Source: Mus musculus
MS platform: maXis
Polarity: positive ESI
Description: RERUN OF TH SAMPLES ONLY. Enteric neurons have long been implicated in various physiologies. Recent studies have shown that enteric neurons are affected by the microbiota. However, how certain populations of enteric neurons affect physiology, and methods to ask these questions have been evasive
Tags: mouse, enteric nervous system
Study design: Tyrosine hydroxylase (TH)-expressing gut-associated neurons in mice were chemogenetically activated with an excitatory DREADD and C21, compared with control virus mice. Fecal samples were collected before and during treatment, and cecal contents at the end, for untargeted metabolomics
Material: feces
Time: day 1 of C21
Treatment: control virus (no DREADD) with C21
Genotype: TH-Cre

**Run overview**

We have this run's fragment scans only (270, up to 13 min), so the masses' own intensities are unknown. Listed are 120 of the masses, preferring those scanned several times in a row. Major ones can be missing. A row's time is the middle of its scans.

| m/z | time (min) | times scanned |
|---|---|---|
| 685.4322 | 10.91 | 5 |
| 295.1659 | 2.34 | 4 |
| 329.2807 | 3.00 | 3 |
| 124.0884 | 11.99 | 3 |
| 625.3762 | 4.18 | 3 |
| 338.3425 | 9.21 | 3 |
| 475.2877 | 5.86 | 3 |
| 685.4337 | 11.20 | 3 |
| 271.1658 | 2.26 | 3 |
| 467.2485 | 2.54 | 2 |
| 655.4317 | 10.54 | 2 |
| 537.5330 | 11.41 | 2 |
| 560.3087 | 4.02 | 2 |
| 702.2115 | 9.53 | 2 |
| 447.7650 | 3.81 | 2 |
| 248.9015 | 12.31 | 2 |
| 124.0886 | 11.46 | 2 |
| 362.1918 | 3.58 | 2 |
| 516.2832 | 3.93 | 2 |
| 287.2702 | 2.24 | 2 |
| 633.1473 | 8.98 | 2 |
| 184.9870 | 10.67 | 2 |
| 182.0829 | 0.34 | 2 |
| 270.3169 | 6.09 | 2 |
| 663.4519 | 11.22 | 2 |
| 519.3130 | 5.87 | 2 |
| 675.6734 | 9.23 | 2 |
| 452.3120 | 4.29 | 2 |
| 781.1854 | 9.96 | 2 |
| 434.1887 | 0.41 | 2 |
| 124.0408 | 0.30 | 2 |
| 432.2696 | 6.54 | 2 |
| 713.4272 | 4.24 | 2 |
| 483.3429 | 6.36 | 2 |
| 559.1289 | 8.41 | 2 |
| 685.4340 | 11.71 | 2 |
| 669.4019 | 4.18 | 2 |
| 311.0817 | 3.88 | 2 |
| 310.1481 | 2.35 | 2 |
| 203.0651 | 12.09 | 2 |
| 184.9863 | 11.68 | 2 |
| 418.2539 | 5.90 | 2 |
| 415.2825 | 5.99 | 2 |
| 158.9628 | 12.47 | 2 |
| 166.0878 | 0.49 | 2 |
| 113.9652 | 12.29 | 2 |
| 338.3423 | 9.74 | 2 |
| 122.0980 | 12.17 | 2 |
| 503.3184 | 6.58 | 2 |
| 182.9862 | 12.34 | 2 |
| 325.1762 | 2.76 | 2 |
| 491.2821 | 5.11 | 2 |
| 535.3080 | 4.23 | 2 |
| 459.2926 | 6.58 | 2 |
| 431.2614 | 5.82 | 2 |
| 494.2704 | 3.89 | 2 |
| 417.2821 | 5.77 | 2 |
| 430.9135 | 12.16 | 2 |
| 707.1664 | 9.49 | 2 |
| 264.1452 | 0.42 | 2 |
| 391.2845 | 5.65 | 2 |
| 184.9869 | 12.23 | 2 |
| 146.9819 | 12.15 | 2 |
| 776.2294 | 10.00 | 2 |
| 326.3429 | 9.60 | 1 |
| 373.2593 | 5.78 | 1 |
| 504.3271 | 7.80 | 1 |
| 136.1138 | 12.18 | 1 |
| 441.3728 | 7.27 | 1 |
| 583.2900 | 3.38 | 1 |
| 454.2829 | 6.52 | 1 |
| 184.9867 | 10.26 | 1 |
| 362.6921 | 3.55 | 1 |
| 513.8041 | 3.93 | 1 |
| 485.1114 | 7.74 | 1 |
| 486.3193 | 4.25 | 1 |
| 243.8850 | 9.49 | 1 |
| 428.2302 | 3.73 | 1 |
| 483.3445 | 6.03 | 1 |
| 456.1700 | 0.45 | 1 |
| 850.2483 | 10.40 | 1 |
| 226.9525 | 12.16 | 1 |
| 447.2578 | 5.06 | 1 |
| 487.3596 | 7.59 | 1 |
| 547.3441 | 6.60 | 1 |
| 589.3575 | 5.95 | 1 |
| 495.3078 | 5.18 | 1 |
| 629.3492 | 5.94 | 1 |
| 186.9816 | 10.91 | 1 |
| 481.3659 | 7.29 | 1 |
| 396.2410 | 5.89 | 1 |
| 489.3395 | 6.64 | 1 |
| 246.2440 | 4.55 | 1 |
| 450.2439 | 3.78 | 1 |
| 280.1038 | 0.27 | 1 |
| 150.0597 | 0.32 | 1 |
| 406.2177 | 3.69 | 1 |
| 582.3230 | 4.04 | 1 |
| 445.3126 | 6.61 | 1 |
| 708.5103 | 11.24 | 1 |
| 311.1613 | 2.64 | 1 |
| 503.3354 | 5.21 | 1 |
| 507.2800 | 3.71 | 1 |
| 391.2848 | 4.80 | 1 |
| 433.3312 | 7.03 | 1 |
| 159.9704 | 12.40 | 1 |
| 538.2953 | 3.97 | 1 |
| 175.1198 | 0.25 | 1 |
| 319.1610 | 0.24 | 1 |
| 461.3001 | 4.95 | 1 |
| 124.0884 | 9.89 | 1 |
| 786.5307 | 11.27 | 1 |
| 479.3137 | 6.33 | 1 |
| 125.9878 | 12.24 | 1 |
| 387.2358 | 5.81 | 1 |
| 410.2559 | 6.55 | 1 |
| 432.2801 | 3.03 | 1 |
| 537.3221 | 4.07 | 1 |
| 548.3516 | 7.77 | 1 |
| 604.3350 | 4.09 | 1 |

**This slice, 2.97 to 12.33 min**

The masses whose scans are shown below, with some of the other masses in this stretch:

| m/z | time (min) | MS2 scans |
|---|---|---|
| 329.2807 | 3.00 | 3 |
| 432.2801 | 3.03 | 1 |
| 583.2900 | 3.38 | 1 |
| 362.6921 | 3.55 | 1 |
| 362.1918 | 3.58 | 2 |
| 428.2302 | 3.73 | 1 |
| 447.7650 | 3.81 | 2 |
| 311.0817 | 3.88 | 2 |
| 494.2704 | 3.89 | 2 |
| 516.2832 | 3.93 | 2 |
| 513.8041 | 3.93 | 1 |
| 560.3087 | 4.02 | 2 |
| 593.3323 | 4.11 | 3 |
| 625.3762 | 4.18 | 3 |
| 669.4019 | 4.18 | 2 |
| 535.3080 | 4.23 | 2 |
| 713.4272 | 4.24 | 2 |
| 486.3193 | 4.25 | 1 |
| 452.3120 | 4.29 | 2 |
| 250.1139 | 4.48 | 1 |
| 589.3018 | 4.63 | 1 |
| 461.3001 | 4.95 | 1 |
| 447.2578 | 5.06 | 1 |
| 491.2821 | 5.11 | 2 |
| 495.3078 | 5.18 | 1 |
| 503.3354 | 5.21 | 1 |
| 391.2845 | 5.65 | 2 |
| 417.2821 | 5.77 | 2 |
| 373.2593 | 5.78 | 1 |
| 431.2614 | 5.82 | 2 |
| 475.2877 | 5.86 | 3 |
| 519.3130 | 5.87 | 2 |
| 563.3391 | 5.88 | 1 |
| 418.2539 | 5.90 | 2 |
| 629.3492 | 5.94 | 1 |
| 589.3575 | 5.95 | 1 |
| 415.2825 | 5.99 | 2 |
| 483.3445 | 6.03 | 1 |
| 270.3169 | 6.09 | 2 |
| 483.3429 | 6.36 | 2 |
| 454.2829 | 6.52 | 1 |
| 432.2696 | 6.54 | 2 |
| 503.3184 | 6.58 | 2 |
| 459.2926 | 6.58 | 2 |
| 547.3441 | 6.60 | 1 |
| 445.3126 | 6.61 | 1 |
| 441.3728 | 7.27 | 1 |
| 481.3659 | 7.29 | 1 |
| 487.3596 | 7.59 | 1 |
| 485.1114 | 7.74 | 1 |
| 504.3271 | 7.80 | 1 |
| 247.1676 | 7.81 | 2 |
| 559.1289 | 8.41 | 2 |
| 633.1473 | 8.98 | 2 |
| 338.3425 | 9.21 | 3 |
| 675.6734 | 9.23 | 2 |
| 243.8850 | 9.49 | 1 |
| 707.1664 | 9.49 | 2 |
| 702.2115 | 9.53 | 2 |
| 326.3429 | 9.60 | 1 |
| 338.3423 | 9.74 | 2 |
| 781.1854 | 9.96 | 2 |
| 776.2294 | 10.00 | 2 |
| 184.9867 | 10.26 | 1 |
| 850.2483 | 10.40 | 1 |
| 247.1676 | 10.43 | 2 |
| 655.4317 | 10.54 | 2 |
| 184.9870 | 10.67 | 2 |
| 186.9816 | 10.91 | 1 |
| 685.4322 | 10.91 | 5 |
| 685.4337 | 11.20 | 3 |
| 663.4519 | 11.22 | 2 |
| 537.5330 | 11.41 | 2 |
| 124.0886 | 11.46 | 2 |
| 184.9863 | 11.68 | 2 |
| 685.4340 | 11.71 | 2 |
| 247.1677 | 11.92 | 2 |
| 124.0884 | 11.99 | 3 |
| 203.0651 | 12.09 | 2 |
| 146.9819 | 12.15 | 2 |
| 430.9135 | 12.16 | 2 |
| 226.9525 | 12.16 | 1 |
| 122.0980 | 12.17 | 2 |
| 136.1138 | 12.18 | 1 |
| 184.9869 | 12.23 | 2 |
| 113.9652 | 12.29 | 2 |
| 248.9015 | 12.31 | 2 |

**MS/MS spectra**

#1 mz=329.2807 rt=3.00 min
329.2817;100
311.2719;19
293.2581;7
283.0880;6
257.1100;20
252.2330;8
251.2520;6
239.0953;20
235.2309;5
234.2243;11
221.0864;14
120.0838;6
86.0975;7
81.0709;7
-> The ion is C18H37N2O3+. A better scan would help confirm this.

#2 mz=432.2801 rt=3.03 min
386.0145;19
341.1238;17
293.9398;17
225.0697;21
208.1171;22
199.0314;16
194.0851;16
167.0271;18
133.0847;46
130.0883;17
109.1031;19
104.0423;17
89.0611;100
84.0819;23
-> Ion formula probably C18H42NO10+.

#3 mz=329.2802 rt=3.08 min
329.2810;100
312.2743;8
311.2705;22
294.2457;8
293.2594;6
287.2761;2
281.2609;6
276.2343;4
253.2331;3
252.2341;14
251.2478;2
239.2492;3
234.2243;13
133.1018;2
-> The ion is C18H37N2O3+. Confidence 1.00.
Peak formulas, by exact mass:
m/z 329.2810 C18H37N2O3+ precursor
m/z 311.2705 C18H35N2O2+ (loss of H2O)
m/z 294.2457 C18H32NO2+ (loss of H2O + NH3)
m/z 293.2594 C18H33N2O+ (loss of 2 H2O)
m/z 281.2609 C17H33N2O+ (loss of CH4O2)
m/z 276.2343 C18H30NO+ (loss of 2 H2O + NH3)
m/z 253.2331 C15H29N2O+ (loss of C3H8O2)
m/z 252.2341 C16H30NO+ (loss of C2H7NO2)
m/z 239.2492 C15H31N2+ (loss of C3H6O3)
m/z 234.2243 C16H28N+
m/z 133.1018 C10H13+

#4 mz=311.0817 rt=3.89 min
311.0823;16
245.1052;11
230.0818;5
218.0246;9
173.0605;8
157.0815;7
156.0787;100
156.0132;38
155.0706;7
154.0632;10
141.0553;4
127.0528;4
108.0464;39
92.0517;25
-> Likely Sulfadimethoxine, COc1cc(NS(=O)(=O)c2ccc(N)cc2)nc(OC)n1 (C12H14N4O4S, [M+H]+). Confidence 0.79.
Chance of each structure for C12H14N4O4S [M+H]+:
Sulfadimethoxine, COc1cc(NS(=O)(=O)c2ccc(N)cc2)nc(OC)n1: 0.79
sulphamoprine, COc1cc(OC)nc(NS(=O)(=O)c2ccc(N)cc2)n1: 0.09
Sulfadoxine, COc1ncnc(NS(=O)(=O)c2ccc(N)cc2)c1OC: 0.05
not listed: 0.07
Peak formulas, by exact mass:
m/z 311.0823 C12H15N4O4S+ precursor
m/z 245.1052 C12H13N4O2+ (loss of H2O2S)
m/z 156.0787 C6H10N3O2+ (piece *Nc1cc(OC)nc(OC)n1)
m/z 156.0132 C6H6NO2S+ (piece *S(=O)(=O)c1ccc(N)cc1)
m/z 154.0632 C6H8N3O2+ (piece *Nc1cc(OC)nc(OC)n1)
m/z 108.0464 C6H6NO+
m/z 92.0517 C6H6N+ (piece *c1ccc(N)cc1)

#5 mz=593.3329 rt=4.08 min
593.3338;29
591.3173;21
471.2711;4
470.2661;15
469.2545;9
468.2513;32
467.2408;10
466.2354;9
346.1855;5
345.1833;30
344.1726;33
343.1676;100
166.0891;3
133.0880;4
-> Likely formula C33H44N4O6 ([M+H]+, ion C33H45N4O6+). Confidence 0.87.
Chance of each structure for C33H44N4O6 [M+H]+:
CCC1=C(C)C(=O)NC1CC1=NC(=Cc2[nH]c(CC3NC(=O)C(CC)C3C)c(C)c2CCC(=O)O)C(CCC(=O)O)=C1C (in silico): 0.12
CCC=C(C)C(Cc1[nH]c(C=C2N=C(CC3NC(=O)C(C)=C3CC)C(C)=C2CCC(=O)O)c(CCC(=O)O)c1C)NC=O: 0.04
not listed: 0.84
Peak formulas, by exact mass:
m/z 593.3338 C33H45N4O6+ precursor
m/z 470.2661 C26H36N3O5+
m/z 468.2513 C26H34N3O5+
m/z 467.2408 C30H31N2O3+
m/z 466.2354 C26H32N3O5+

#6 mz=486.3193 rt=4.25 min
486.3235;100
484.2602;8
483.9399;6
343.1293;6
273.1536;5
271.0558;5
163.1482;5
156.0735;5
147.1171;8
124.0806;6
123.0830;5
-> Ion formula probably C29H44NO5+. A better scan would help confirm this.

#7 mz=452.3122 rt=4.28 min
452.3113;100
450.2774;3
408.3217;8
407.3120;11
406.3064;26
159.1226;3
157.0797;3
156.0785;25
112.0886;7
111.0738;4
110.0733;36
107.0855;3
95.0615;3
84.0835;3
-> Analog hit: *NC(Cc1ncc[nH]1)C(=O)O with * = one 18:2 acyl chain | [M+H]+ | delta +34.0055 | +H2O2. That gives C24H41N3O5 ([M+H]+). The formula is firmer than the structure.
Peak formulas, by exact mass:
m/z 406.3064 C23H40N3O3+ (loss of CH2O2)
m/z 156.0785 C6H10N3O2+
m/z 112.0886 C5H10N3+
m/z 110.0733 C5H8N3+
m/z 95.0615 C5H7N2+

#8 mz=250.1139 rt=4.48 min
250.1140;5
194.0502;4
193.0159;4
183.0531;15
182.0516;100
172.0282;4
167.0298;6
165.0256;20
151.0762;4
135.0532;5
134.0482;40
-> Likely formula C11H15N5S ([M+H]+, ion C11H16N5S+). Confidence 0.98. Class: Imidazopyrimidines.
Chance of each structure for C11H15N5S [M+H]+:
N-(3-methylbut-2-enyl)-2-methylsulfanyl-7H-purin-6-amine, CSc1nc(NCC=C(C)C)c2[nH]cnc2n1: 0.34
not listed: 0.66
Peak formulas, by exact mass:
m/z 250.1140 C11H16N5S+ precursor
m/z 182.0516 C6H8N5S+ (loss of C5H8)
m/z 165.0256 C6H5N4S+ (loss of C5H11N)
m/z 134.0482 C5H4N5+

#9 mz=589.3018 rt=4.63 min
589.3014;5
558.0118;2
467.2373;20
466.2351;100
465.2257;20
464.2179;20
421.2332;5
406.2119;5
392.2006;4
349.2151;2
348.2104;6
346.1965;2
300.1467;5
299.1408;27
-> Likely formula C33H40N4O6 ([M+H]+, ion C33H41N4O6+). Confidence 0.98.
Chance of each structure for C33H40N4O6 [M+H]+:
CC=C1C(=CC2=NC(=Cc3[nH]c(CC4NC(=O)C(CC)=C4C)c(C)c3CCC(=O)O)C(CCC(=O)O)=C2C)NC(=O)C1C (in silico): 0.12
not listed: 0.88
Peak formulas, by exact mass:
m/z 466.2351 C26H32N3O5+
m/z 465.2257 C30H29N2O3+
m/z 464.2179 C26H30N3O5+
m/z 348.2104 C22H26N3O+

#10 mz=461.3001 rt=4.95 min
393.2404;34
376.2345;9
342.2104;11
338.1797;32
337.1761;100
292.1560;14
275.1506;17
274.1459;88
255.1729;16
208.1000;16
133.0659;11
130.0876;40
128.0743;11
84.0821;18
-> Likely formula C26H40N2O5 ([M+H]+, ion C26H41N2O5+). Confidence 0.84.
Peak formulas, by exact mass:
m/z 393.2404 C21H33N2O5+ (loss of C5H8)
m/z 376.2345 C25H30NO2+
m/z 342.2104 C21H28NO3+
m/z 337.1761 C17H25N2O5+
m/z 292.1560 C16H22NO4+
m/z 274.1459 C16H20NO3+
m/z 255.1729 C13H23N2O3+
m/z 208.1000 C11H14NO3+
m/z 133.0659 C9H9O+
m/z 130.0876 C6H12NO2+
m/z 84.0821 C5H10N+

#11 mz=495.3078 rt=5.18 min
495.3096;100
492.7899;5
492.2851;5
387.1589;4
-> The ion is C29H44NaO5+. Another ion of the same compound would help confirm this.

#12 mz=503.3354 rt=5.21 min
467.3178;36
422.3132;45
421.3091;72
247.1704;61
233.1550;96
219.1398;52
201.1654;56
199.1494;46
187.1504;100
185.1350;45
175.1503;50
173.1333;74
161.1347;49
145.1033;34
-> [M+H]+ of C30H46O6; probably ilexgeninA, CC1CCC2(C(=O)O)CCC3(C)C(=CCC4C5(C)CCC(O)C(C)(C(=O)O)C5CCC43C)C2C1(C)O or a near isomer. Confidence 0.72. Class: Prenol lipids.
Chance of each structure for C30H46O6 [M+H]+:
ilexgeninA, CC1CCC2(C(=O)O)CCC3(C)C(=CCC4C5(C)CCC(O)C(C)(C(=O)O)C5CCC43C)C2C1(C)O: 0.11
16-Hydroxygypsogenic acid, CC1(C)CCC2(C(=O)O)C(O)CC3(C)C(=CCC4C5(C)CCC(O)C(C)(C(=O)O)C5CCC43C)C2C1: 0.05
not listed: 0.84
Peak formulas, by exact mass:
m/z 467.3178 C30H43O4+ (loss of 2 H2O)
m/z 247.1704 C16H23O2+
m/z 233.1550 C15H21O2+
m/z 219.1398 C14H19O2+
m/z 201.1654 C15H21+
m/z 199.1494 C15H19+
m/z 187.1504 C14H19+
m/z 185.1350 C14H17+
m/z 175.1503 C13H19+
m/z 173.1333 C13H17+
m/z 161.1347 C12H17+
m/z 145.1033 C11H13+

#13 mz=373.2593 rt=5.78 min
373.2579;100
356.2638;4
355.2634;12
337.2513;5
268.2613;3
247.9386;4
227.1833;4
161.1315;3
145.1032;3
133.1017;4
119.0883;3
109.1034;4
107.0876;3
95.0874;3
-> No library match. Formula: undetermined. By mass alone: 109.1034 C8H13+, 107.0876 C8H11+, 95.0874 C7H11+.

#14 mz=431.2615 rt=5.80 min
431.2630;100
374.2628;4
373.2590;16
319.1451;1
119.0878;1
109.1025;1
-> Likely formula C20H40O8 ([M+Na]+, ion C20H40NaO8+). Confidence 0.94.
Chance of each structure for C20H40O8 [M+Na]+:
CCCCCCCCOCCOCCOCCOCCOCCOCC(=O)O: 0.46
not listed: 0.54
Peak formulas, by exact mass:
m/z 431.2630 C20H40NaO8+ precursor
m/z 119.0878 C9H11+
m/z 109.1025 C8H13+

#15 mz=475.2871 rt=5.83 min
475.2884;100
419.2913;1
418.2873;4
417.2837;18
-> [M+Na]+ of C22H44O9; best candidate, uncertain: CCCCCCCCOCCOCCOCCOCCOCCOCCOCC(=O)O. A better scan would help confirm this. Confidence 0.57.
Chance of each structure for C22H44O9 [M+Na]+:
CCCCCCCCOCCOCCOCCOCCOCCOCCOCC(=O)O: 0.57
not listed: 0.43
Peak formulas, by exact mass:
m/z 475.2884 C22H44NaO9+ precursor
m/z 417.2837 C20H42NaO7+ (loss of C2H2O2)

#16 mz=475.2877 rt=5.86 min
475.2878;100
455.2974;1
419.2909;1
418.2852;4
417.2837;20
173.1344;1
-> [M+Na]+ of C22H44O9; best candidate, uncertain: CCCCCCCCOCCOCCOCCOCCOCCOCCOCC(=O)O. Confidence 0.62.
Chance of each structure for C22H44O9 [M+Na]+:
CCCCCCCCOCCOCCOCCOCCOCCOCCOCC(=O)O: 0.62
not listed: 0.38
Peak formulas, by exact mass:
m/z 475.2878 C22H44NaO9+ precursor
m/z 417.2837 C20H42NaO7+ (loss of C2H2O2)

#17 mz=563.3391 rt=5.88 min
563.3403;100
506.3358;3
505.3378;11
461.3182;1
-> Ion formula probably C26H52NaO11+. Confidence 0.64.
Chance of each structure for C26H52O11 [M+Na]+:
CCCCCCCCOCCOCCOCCOCCOCCOCCOCCOCCOCC(=O)O: 0.40
not listed: 0.60

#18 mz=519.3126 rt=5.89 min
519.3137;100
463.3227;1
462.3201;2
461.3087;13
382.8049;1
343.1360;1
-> [M+Na]+ of C24H48O10; best candidate, uncertain: CCCCCCCCOCCOCCOCCOCCOCCOCCOCCOCC(=O)O. Confidence 0.60.
Chance of each structure for C24H48O10 [M+Na]+:
CCCCCCCCOCCOCCOCCOCCOCCOCCOCCOCC(=O)O: 0.60
not listed: 0.40
Peak formulas, by exact mass:
m/z 519.3137 C24H48NaO10+ precursor
m/z 461.3087 C22H46NaO8+ (loss of C2H2O2)

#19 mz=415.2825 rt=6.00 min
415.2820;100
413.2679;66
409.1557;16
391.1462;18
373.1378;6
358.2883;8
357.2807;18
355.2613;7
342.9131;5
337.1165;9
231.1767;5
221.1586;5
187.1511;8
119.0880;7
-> The ion is C24H40NaO4+. A better scan would help confirm this.

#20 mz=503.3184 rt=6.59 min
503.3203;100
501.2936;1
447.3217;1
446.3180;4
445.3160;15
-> Likely formula C24H48O9 ([M+Na]+, ion C24H48NaO9+). Confidence 0.72.
Chance of each structure for C24H48O9 [M+Na]+:
CCCCCCCCCCOCCOCCOCCOCCOCCOCCOCC(=O)O: 0.45
not listed: 0.55

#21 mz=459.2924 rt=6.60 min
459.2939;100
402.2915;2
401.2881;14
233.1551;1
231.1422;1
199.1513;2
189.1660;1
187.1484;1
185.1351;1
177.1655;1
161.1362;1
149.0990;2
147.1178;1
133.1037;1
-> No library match. Candidate ion formulas, none certain: C31H39O3+, score 0.19.

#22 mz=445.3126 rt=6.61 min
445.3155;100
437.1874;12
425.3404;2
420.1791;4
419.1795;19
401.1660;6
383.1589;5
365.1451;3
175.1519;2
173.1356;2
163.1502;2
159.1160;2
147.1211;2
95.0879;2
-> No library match. Formula: undetermined. By mass alone: 95.0879 C7H11+.

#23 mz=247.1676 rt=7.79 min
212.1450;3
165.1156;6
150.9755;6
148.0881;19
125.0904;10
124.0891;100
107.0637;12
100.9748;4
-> Ion formula probably C12H19N6+. Confidence 0.74.
Peak formulas, by exact mass:
m/z 165.1156 C8H13N4+ (loss of C4H6N2)
m/z 148.0881 C8H10N3+ (loss of C4H9N3)
m/z 124.0891 C6H10N3+

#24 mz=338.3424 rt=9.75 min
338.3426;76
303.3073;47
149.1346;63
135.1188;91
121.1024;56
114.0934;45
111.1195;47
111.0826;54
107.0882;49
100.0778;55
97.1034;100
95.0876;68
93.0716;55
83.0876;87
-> Likely formula C22H43NO ([M+H]+, ion C22H44NO+). Confidence 0.96.
Peak formulas, by exact mass:
m/z 338.3426 C22H44NO+ precursor
m/z 303.3073 C22H39+ (loss of H2O + NH3)
m/z 149.1346 C11H17+
m/z 135.1188 C10H15+
m/z 121.1024 C9H13+
m/z 114.0934 C6H12NO+
m/z 111.1195 C8H15+
m/z 111.0826 C7H11O+
m/z 107.0882 C8H11+
m/z 100.0778 C5H10NO+
m/z 97.1034 C7H13+
m/z 95.0876 C7H11+
m/z 93.0716 C7H9+
m/z 83.0876 C6H11+

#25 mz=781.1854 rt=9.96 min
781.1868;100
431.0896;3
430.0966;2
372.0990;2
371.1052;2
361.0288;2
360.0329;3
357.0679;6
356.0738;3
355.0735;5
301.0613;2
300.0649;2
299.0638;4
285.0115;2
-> Reads as siloxane background ion. Confidence 0.95.

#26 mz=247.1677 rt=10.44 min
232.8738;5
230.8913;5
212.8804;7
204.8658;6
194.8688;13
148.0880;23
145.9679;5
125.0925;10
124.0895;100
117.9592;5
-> Ion formula probably C12H19N6+. A better scan would help confirm this. Confidence 0.76.
Peak formulas, by exact mass:
m/z 148.0880 C8H10N3+ (loss of C4H9N3)
m/z 124.0895 C6H10N3+

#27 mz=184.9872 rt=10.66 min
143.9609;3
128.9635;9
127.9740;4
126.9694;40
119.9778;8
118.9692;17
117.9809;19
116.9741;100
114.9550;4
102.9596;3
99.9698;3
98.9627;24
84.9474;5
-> Reads as inorganic or metal-containing ion. Confidence 0.80.

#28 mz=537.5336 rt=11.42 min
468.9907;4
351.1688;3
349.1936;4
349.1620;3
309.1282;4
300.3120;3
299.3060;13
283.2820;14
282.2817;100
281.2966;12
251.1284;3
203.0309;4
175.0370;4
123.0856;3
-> Tentatively N-[2-(hexadecanoylamino)ethyl]hexadecanamide, CCCCCCCCCCCCCCCC(=O)NCCNC(=O)CCCCCCCCCCCCCCC or a related isomer (C34H68N2O2, [M+H]+). A better scan would help confirm this. Confidence 0.53.
Peak formulas, by exact mass:
m/z 299.3060 C18H39N2O+
m/z 282.2817 C18H36NO+
m/z 281.2966 C18H37N2+

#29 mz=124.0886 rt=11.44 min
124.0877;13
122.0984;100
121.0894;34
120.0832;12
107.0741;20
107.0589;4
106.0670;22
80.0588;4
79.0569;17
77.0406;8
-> Ion formula probably C6H10N3+. A better scan would help confirm this. Some main peaks are unassigned, so the spectrum may be mixed.

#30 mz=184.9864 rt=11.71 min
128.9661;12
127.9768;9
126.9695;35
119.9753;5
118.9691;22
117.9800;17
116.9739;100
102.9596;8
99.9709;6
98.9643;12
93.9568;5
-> Reads as inorganic or metal-containing ion. Confidence 0.80.

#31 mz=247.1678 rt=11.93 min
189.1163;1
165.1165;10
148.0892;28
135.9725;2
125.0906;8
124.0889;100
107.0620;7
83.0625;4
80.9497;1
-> Ion formula probably C12H19N6+. Confidence 0.74.
Peak formulas, by exact mass:
m/z 165.1165 C8H13N4+ (loss of C4H6N2)
m/z 148.0892 C8H10N3+ (loss of C4H9N3)
m/z 124.0889 C6H10N3+
m/z 107.0620 C6H7N2+

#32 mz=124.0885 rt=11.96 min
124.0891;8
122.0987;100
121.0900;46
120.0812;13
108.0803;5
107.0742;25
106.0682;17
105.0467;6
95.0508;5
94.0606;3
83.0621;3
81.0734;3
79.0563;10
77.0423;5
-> Ion formula probably C6H10N3+. A better scan would help confirm this. Some main peaks are unassigned, so the spectrum may be mixed.

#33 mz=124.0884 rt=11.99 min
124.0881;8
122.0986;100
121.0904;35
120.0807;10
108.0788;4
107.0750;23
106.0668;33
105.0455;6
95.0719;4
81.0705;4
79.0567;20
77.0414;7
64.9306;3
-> Ion formula probably C6H10N3+. A better scan would help confirm this. Some main peaks are unassigned, so the spectrum may be mixed.

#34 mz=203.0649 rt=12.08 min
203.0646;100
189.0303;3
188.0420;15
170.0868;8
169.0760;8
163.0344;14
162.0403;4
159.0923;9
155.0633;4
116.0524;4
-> Ion formula probably C11H11N2S+. Confidence 0.53.
Chance of each structure:
1,6-dimethyl-[1,3]thiazolo[3,2-a]benzimidazole, Cc1ccc2c(c1)nc1scc(C)n12 as [M+H]+: 0.17
Cc1ccc2nc3scc(C)n3c2c1 as [M+H]+ (in silico): 0.07
1,4-dimethyl-[1,3]thiazolo[3,2-a]benzimidazol-4-ium, Cc1csc2n1c1ccccc1[n+]2C as [M]+: 0.03
not listed: 0.73
Peak formulas, by exact mass:
m/z 203.0646 C11H11N2S+ precursor
m/z 169.0760 C11H9N2+ (loss of H2S)
m/z 163.0344 C8H7N2S+ (loss of C3H4)
m/z 162.0403 C9H8NS+ (loss of C2H3N)
m/z 159.0923 C10H11N2+ (loss of CS)
m/z 155.0633 C10H7N2+ (loss of CH4S)

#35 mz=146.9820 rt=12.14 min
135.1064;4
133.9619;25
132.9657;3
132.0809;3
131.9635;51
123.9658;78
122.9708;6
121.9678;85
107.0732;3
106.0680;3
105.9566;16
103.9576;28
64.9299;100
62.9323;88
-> Reads as inorganic or metal-containing ion. Confidence 0.80.

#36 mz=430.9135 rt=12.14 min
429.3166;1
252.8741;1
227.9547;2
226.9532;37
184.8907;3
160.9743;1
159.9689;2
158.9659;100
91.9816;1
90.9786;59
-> Reads as salt cluster ion. Confidence 0.80.

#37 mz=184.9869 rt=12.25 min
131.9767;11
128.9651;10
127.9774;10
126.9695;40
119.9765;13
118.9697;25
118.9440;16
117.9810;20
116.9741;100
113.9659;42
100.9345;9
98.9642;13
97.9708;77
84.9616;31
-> Reads as inorganic or metal-containing ion. Confidence 0.80.

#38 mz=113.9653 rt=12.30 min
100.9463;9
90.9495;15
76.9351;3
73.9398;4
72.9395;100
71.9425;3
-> Reads as inorganic or metal-containing ion. Confidence 0.80.

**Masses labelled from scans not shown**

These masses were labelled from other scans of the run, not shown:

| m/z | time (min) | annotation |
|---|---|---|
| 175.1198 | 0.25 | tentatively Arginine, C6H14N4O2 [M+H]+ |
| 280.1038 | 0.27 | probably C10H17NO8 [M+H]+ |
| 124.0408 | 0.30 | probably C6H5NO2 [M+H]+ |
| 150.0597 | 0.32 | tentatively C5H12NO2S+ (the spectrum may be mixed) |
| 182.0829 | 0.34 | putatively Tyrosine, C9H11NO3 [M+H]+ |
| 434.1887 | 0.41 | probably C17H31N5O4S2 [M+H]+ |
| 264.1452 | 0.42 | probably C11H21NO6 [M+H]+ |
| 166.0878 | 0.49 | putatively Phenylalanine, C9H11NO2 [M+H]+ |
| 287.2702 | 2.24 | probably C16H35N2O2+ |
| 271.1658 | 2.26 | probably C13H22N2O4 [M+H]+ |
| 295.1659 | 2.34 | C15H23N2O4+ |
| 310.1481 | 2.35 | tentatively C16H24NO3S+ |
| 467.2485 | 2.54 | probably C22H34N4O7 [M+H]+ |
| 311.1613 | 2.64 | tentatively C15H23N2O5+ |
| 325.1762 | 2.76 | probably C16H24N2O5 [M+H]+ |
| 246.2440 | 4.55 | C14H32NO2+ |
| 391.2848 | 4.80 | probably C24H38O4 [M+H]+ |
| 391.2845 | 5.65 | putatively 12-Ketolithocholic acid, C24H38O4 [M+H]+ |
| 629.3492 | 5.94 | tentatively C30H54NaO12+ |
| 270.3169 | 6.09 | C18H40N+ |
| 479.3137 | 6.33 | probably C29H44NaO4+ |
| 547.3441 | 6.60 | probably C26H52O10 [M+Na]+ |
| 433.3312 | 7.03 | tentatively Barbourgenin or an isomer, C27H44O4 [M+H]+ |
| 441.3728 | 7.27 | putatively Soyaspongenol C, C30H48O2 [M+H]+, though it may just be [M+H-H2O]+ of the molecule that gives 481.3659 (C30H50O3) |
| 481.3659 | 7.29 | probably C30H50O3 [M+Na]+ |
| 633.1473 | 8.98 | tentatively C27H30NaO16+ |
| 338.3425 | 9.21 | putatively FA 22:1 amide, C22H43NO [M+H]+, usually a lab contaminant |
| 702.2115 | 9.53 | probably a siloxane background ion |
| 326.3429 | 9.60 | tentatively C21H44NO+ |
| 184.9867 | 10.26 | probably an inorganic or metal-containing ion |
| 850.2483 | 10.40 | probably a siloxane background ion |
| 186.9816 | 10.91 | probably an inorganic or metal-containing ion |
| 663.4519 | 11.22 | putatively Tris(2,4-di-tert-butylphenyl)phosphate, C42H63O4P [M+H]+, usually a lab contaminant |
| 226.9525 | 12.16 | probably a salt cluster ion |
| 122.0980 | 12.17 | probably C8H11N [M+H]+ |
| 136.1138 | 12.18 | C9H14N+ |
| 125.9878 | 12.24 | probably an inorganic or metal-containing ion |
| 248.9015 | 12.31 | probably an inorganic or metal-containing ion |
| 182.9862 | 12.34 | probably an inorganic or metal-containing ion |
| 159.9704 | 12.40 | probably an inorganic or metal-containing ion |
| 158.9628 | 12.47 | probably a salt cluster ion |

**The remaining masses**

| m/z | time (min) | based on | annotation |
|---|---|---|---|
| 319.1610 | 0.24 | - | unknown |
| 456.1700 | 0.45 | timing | probably [M+Na]+ of the molecule that gives 434.1887 (C17H31N5O4S2) |
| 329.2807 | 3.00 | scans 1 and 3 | probably C18H37N2O3+ |
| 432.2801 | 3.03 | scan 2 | tentatively C18H42NO10+ |
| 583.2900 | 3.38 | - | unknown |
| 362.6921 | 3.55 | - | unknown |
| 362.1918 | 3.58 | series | probably a PEG-type polymer or detergent, one of a series 44.026 Da apart in neutral mass |
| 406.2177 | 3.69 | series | probably a PEG-type polymer or detergent, one of a series 44.026 Da apart in neutral mass |
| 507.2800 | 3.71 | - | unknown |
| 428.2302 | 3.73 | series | probably a PEG-type polymer or detergent, one of a series 44.026 Da apart in neutral mass |
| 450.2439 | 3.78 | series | probably a PEG-type polymer or detergent, one of a series 44.026 Da apart in neutral mass |
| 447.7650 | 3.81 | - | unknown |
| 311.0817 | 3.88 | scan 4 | likely Sulfadimethoxine, C12H14N4O4S [M+H]+, often an added standard |
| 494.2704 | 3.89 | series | probably a PEG-type polymer or detergent, one of a series 44.026 Da apart in neutral mass |
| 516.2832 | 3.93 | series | probably a PEG-type polymer or detergent, one of a series 44.026 Da apart in neutral mass |
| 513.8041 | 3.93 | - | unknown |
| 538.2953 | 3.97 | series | probably a PEG-type polymer or detergent, one of a series 44.026 Da apart in neutral mass |
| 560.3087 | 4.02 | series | probably a PEG-type polymer or detergent, one of a series 44.026 Da apart in neutral mass |
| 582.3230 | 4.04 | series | probably a PEG-type polymer or detergent, one of a series 44.026 Da apart in neutral mass |
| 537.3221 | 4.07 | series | probably a PEG-type polymer or detergent, one of a series 44.026 Da apart in neutral mass |
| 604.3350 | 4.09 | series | probably a PEG-type polymer or detergent, one of a series 44.026 Da apart in neutral mass |
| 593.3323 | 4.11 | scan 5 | probably C33H44N4O6 [M+H]+ |
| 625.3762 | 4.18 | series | probably a PEG-type polymer or detergent, one of a series 44.026 Da apart in neutral mass |
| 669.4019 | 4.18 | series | probably a PEG-type polymer or detergent, one of a series 44.026 Da apart in neutral mass |
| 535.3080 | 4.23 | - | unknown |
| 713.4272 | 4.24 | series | probably a PEG-type polymer or detergent, one of a series 44.026 Da apart in neutral mass |
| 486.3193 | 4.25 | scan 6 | tentatively C29H44NO5+ |
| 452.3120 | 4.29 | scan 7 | probably C24H41N3O5 [M+H]+ |
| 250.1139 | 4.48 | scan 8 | probably C11H15N5S [M+H]+ |
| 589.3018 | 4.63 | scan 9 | probably C33H40N4O6 [M+H]+ |
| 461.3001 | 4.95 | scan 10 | probably C26H40N2O5 [M+H]+ |
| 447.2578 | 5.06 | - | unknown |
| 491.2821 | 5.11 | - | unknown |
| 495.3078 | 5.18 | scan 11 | probably C29H44NaO5+ |
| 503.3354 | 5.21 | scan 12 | likely ilexgeninA or an isomer, C30H46O6 [M+H]+ |
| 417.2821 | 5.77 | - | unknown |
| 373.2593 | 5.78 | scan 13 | unknown |
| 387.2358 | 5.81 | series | probably a PEG-type polymer or detergent, one of a series 44.026 Da apart in neutral mass |
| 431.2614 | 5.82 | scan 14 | probably C20H40O8 [M+Na]+, in a PEG-type series, so probably a contaminant |
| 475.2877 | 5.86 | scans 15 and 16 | tentatively CCCCCCCCOCCOCCOCCOCCOCCOCCOCC(=O)O, C22H44O9 [M+Na]+, usually a lab contaminant |
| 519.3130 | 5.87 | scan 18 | tentatively CCCCCCCCOCCOCCOCCOCCOCCOCCOCCOCC(=O)O, C24H48O10 [M+Na]+, usually a lab contaminant |
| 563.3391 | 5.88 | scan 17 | tentatively C26H52NaO11+, in a PEG-type series, so probably a contaminant |
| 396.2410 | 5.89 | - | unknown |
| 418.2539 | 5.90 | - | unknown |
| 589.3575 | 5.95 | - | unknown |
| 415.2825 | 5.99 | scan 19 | probably C24H40NaO4+ |
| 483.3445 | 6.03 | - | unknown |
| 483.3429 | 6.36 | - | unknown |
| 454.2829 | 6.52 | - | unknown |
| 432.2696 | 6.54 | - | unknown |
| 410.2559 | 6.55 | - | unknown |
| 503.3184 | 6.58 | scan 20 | probably C24H48O9 [M+Na]+ |
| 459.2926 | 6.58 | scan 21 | unknown |
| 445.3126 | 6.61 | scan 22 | unknown |
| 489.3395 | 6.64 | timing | probably [M+H-2H2O]+ of the molecule that gives 547.3441 (C26H52O10) |
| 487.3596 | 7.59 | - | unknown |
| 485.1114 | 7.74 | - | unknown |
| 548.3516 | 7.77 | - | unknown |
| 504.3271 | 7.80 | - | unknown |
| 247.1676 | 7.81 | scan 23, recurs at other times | tentatively C12H19N6+ (perhaps background, or a peak's tail) |
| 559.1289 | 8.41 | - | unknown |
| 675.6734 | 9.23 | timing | probably [2M+H]+ of the molecule that gives 338.3425 (putatively FA 22:1 amide), usually a lab contaminant |
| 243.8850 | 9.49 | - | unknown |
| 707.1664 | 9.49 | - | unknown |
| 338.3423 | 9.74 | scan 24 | probably C22H43NO [M+H]+ |
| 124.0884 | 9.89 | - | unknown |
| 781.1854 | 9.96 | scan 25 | probably a siloxane background ion |
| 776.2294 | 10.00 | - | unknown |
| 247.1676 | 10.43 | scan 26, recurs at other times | tentatively C12H19N6+ (perhaps background, or a peak's tail) |
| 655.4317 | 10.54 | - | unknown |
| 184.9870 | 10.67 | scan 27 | probably an inorganic or metal-containing ion |
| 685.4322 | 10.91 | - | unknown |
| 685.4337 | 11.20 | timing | probably [M+Na]+ of the molecule that gives 663.4519 (putatively Tris(2,4-di-tert-butylphenyl)phosphate), usually a lab contaminant |
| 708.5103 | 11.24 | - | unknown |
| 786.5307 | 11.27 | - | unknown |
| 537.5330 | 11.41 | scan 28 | tentatively N-[2-(hexadecanoylamino)ethyl]hexadecanamide or an isomer, C34H68N2O2 [M+H]+, usually a lab contaminant |
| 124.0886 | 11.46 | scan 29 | tentatively C6H10N3+ (the spectrum may be mixed) |
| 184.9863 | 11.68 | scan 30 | probably an inorganic or metal-containing ion |
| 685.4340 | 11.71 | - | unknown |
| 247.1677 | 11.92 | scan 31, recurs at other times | tentatively C12H19N6+ (perhaps background, or a peak's tail) |
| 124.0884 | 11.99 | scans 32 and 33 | tentatively C6H10N3+ (the spectrum may be mixed) |
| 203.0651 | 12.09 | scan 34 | tentatively C11H11N2S+ |
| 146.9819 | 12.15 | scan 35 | probably an inorganic or metal-containing ion |
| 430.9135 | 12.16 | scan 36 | probably a salt cluster ion |
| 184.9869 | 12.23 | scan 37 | probably an inorganic or metal-containing ion |
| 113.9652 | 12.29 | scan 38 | probably an inorganic or metal-containing ion |

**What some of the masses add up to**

- At 0.41 min, 2 masses probably come from one molecule, C17H31N5O4S2: 434.1887 [M+H]+ and 456.1700 [M+Na]+.
- At 6.60 min, 2 masses probably come from one molecule, C26H52O10: 547.3441 [M+Na]+ and 489.3395 [M+H-2H2O]+.
- At 9.21 min, 2 masses probably come from one molecule, putatively FA 22:1 amide (C22H43NO), usually a lab contaminant: 338.3425 [M+H]+ and 675.6734 [2M+H]+.
- At 11.22 min, 2 masses probably come from one molecule, putatively Tris(2,4-di-tert-butylphenyl)phosphate (C42H63O4P), usually a lab contaminant: 663.4519 [M+H]+ and 685.4337 [M+Na]+.